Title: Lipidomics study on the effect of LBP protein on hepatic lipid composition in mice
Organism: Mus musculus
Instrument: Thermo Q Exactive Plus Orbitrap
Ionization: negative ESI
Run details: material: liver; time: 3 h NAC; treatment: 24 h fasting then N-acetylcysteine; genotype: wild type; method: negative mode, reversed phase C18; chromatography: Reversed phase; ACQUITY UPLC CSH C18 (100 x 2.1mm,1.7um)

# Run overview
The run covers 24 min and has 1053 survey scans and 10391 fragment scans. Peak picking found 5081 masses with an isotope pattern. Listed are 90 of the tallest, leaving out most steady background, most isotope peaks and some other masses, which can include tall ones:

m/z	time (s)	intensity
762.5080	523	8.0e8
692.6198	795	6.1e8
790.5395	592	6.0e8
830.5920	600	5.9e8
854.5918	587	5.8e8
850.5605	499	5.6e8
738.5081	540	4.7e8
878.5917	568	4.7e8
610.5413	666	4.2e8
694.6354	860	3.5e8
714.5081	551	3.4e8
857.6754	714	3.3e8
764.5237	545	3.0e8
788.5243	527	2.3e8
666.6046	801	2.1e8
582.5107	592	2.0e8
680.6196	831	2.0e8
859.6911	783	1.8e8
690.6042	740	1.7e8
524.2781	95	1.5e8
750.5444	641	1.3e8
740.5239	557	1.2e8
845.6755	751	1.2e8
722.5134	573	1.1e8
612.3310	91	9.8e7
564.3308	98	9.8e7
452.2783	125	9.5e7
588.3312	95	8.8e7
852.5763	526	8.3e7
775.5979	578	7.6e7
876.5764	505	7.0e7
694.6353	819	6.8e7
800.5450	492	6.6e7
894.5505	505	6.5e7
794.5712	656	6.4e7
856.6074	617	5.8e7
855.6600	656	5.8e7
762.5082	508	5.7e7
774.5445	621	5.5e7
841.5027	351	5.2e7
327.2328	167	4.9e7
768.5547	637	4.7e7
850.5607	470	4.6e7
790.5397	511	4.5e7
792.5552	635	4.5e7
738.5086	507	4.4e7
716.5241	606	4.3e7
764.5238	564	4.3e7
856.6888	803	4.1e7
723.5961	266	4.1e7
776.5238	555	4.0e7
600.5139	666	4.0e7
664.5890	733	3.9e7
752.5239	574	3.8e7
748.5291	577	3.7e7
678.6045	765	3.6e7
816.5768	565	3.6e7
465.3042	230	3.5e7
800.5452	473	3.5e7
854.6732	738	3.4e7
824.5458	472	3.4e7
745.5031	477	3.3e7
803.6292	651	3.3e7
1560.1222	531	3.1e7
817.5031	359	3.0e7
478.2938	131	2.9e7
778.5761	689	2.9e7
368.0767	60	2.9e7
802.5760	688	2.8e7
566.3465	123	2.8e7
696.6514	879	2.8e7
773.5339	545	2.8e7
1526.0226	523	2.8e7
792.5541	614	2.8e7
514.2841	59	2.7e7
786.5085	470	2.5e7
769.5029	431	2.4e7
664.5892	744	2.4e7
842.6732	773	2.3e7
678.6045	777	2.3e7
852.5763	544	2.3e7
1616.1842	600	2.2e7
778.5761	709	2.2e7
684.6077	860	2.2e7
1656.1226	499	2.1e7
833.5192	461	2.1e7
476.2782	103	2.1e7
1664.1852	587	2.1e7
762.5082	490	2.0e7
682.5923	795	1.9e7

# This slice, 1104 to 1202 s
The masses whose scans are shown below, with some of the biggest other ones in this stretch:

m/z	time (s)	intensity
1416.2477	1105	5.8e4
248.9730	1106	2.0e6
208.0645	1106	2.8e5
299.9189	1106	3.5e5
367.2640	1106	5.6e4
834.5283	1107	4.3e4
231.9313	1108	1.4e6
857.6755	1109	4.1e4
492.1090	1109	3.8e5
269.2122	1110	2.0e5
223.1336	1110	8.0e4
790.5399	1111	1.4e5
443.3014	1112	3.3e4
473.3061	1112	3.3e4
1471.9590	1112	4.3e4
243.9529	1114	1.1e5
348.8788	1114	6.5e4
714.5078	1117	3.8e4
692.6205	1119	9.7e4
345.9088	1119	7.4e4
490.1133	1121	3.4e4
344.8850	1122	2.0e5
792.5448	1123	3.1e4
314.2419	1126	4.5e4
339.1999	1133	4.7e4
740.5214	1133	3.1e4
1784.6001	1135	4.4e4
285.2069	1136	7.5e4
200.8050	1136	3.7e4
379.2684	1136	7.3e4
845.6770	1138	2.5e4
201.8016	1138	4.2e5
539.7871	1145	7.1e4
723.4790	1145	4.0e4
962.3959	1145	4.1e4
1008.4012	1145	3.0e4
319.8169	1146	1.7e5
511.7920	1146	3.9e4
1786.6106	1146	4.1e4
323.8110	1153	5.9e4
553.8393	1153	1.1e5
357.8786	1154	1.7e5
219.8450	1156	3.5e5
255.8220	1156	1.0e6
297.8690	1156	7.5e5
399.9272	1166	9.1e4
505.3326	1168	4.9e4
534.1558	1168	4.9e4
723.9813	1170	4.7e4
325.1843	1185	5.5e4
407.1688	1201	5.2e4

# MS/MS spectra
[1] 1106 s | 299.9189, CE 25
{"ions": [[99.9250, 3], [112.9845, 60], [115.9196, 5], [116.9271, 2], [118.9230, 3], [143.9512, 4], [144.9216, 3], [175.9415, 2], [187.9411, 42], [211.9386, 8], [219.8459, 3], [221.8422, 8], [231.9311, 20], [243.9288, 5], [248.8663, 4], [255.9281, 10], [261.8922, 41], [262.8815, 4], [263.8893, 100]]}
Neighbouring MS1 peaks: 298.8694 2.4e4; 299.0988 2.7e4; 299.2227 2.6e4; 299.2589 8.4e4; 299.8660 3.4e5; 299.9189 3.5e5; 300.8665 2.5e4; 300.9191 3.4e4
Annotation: Likely inorganic or metal-containing ion. The spectrum may be mixed.

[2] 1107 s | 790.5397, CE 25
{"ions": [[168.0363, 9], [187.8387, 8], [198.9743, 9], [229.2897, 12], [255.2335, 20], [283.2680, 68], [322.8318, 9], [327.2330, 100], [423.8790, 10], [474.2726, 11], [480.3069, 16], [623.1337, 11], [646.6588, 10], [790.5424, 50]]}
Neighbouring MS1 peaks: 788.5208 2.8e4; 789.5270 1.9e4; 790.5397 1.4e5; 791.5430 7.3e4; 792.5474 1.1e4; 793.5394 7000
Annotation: C45H77NO8P-; most likely C45H78NO8P as [M-H]-. No structure assigned.

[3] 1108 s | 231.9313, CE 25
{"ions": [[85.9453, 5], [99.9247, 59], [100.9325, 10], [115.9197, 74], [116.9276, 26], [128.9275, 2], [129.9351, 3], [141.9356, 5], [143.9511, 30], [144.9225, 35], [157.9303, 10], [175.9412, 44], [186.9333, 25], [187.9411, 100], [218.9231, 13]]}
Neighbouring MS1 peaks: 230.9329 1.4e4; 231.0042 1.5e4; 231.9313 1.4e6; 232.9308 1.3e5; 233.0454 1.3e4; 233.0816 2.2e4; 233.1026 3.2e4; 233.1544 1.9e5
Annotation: Likely inorganic or metal-containing ion.

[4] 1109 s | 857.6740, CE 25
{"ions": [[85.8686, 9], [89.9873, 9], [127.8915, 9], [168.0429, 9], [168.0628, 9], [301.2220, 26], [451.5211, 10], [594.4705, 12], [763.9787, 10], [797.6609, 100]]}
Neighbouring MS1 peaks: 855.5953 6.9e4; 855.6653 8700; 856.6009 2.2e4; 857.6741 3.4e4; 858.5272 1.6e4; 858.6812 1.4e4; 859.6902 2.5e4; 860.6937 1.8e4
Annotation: Composition C48H94N2O8P-; not identified further. A better scan would help confirm this.

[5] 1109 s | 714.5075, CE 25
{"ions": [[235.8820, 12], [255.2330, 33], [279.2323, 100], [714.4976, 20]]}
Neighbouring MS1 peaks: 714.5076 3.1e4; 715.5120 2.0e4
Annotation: Probably PE 34:2, C39H74NO8P, as [M-H]-.
Fragment ions:
255.2330 C16H31O2-
279.2323 C18H31O2-

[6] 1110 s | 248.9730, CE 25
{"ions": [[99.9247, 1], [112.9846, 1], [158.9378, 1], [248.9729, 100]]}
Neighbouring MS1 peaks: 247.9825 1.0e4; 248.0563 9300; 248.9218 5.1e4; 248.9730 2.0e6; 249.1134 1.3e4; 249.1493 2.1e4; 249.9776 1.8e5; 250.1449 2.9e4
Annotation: Likely inorganic or metal-containing ion. A better scan would help confirm this.

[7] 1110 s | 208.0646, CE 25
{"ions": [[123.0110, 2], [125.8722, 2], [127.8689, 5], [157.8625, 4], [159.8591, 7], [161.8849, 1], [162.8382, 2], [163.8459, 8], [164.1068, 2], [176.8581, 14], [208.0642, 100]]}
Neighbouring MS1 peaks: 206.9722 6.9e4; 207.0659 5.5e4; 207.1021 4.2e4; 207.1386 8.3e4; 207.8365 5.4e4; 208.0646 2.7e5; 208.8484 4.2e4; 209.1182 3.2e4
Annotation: Likely inorganic or metal-containing ion.

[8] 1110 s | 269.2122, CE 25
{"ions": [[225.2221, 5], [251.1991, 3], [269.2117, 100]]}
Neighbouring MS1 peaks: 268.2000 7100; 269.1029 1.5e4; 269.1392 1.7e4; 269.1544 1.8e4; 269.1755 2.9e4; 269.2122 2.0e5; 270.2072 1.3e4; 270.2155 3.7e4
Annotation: Composition C16H29O3-; not identified further.
Fragment ions:
225.2221 C15H29O- loss of CO2
269.2117 precursor

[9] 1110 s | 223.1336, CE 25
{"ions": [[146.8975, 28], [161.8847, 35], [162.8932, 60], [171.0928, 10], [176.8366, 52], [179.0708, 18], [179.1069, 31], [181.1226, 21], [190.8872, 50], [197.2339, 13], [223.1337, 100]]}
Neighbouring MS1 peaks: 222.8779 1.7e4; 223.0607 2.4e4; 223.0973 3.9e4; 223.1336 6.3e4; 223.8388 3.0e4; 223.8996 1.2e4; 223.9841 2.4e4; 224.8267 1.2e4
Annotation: Losses from the precursor: C2H2O to 181.1226. The spectrum may be mixed.

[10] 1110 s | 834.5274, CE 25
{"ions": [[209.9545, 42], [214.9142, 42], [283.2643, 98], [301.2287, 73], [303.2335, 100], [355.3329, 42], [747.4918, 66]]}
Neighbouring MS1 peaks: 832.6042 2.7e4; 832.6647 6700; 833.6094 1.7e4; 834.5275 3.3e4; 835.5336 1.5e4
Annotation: Best ion formula, uncertain: C46H77NO10P-. A better scan would help confirm this.

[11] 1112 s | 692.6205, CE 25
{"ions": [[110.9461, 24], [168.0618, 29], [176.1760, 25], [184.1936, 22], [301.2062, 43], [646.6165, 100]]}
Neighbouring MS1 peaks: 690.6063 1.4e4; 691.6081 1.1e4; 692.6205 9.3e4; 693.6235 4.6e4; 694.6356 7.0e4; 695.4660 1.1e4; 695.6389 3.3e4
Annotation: Best ion formula, uncertain: C43H82NO5-.

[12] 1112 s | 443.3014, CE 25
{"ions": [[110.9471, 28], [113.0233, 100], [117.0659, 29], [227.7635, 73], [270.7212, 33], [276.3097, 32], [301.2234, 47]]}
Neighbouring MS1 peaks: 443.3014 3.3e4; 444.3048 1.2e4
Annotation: Best ion formula, uncertain: C24H43O7-. A better scan would help confirm this. Some main peaks are unassigned, so the spectrum may be mixed.

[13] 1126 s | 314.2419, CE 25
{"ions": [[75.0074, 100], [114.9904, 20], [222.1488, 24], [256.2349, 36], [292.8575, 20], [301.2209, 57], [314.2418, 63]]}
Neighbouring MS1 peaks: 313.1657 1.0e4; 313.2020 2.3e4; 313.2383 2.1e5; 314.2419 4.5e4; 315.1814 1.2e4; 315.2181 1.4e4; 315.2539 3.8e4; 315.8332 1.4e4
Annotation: Best ion formula, uncertain: C18H33O4-. What was isolated is the M+1 isotope of that ion.

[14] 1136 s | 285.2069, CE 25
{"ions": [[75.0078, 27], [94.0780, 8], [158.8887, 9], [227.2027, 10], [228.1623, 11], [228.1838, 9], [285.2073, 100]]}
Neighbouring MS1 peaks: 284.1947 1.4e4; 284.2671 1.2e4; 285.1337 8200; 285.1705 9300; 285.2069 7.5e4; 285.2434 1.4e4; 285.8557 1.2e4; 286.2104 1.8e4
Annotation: Best ion formula, uncertain: C16H29O4-.

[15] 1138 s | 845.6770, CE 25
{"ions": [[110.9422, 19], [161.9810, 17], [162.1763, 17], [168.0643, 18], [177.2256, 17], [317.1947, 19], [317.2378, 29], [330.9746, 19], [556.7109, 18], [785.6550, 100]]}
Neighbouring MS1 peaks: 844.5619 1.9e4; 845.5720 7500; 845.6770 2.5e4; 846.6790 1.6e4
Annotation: Tentatively the lipid SM 41:1;O2 (C46H93N2O6P, [M+HCOO]-).

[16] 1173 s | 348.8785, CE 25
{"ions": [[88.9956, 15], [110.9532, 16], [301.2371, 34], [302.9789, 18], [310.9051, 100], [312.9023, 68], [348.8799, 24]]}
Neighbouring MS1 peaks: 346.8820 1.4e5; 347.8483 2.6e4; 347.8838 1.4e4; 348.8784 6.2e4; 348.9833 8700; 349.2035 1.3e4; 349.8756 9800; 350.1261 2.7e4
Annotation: Likely inorganic or metal-containing ion.

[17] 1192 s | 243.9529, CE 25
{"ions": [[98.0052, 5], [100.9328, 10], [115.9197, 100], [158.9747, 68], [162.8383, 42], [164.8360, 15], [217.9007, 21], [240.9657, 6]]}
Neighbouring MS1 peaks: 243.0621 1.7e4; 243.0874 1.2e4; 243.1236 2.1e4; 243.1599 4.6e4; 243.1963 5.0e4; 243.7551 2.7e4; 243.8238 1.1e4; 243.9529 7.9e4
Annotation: Likely inorganic or metal-containing ion.

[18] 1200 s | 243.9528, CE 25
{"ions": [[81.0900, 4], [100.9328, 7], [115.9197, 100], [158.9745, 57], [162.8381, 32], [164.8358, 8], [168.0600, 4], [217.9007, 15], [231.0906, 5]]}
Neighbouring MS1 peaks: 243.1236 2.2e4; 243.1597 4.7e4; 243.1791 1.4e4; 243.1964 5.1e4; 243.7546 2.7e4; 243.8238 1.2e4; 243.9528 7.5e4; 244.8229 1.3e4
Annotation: Likely inorganic or metal-containing ion.

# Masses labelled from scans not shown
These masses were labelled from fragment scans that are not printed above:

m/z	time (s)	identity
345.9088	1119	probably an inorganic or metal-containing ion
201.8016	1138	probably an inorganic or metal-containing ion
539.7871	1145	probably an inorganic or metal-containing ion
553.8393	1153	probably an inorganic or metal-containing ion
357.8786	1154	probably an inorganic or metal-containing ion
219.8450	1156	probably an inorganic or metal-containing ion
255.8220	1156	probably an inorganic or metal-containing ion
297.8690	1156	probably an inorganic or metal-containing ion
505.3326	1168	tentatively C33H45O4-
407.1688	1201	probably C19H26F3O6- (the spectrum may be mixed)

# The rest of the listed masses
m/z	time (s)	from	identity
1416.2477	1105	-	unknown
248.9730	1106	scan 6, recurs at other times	probably an inorganic or metal-containing ion (perhaps background, or a peak's tail)
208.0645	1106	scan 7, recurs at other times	probably an inorganic or metal-containing ion (perhaps background, or a peak's tail)
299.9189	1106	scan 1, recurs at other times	probably an inorganic or metal-containing ion (perhaps background, or a peak's tail)
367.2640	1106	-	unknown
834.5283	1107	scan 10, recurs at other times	tentatively C46H77NO10P- (perhaps background, or a peak's tail)
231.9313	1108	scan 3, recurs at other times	probably an inorganic or metal-containing ion (perhaps background, or a peak's tail)
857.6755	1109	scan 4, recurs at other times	probably C48H94N2O8P- (perhaps background, or a peak's tail)
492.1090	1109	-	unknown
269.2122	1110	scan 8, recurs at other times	C16H29O3- (perhaps background, or a peak's tail)
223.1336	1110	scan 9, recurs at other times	unknown (perhaps background, or a peak's tail)
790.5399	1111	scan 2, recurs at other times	probably C45H78NO8P [M-H]- (perhaps background, or a peak's tail)
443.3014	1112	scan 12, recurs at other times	tentatively C24H43O7- (the spectrum may be mixed) (perhaps background, or a peak's tail)
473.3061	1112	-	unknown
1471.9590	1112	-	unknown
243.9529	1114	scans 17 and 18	probably an inorganic or metal-containing ion
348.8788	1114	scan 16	probably an inorganic or metal-containing ion
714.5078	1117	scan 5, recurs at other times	likely PE 34:2, C39H74NO8P [M-H]- (perhaps background, or a peak's tail)
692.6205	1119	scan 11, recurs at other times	tentatively C43H82NO5- (perhaps background, or a peak's tail)
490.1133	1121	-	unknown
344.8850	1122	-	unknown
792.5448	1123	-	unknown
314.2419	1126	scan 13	perhaps an isotope peak of C18H33O4-
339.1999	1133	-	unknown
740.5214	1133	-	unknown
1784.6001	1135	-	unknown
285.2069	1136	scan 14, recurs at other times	tentatively C16H29O4- (perhaps background, or a peak's tail)
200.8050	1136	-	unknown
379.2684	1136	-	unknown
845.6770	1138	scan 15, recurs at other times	tentatively SM 41:1;O2, C46H93N2O6P [M+HCOO]- (perhaps background, or a peak's tail)
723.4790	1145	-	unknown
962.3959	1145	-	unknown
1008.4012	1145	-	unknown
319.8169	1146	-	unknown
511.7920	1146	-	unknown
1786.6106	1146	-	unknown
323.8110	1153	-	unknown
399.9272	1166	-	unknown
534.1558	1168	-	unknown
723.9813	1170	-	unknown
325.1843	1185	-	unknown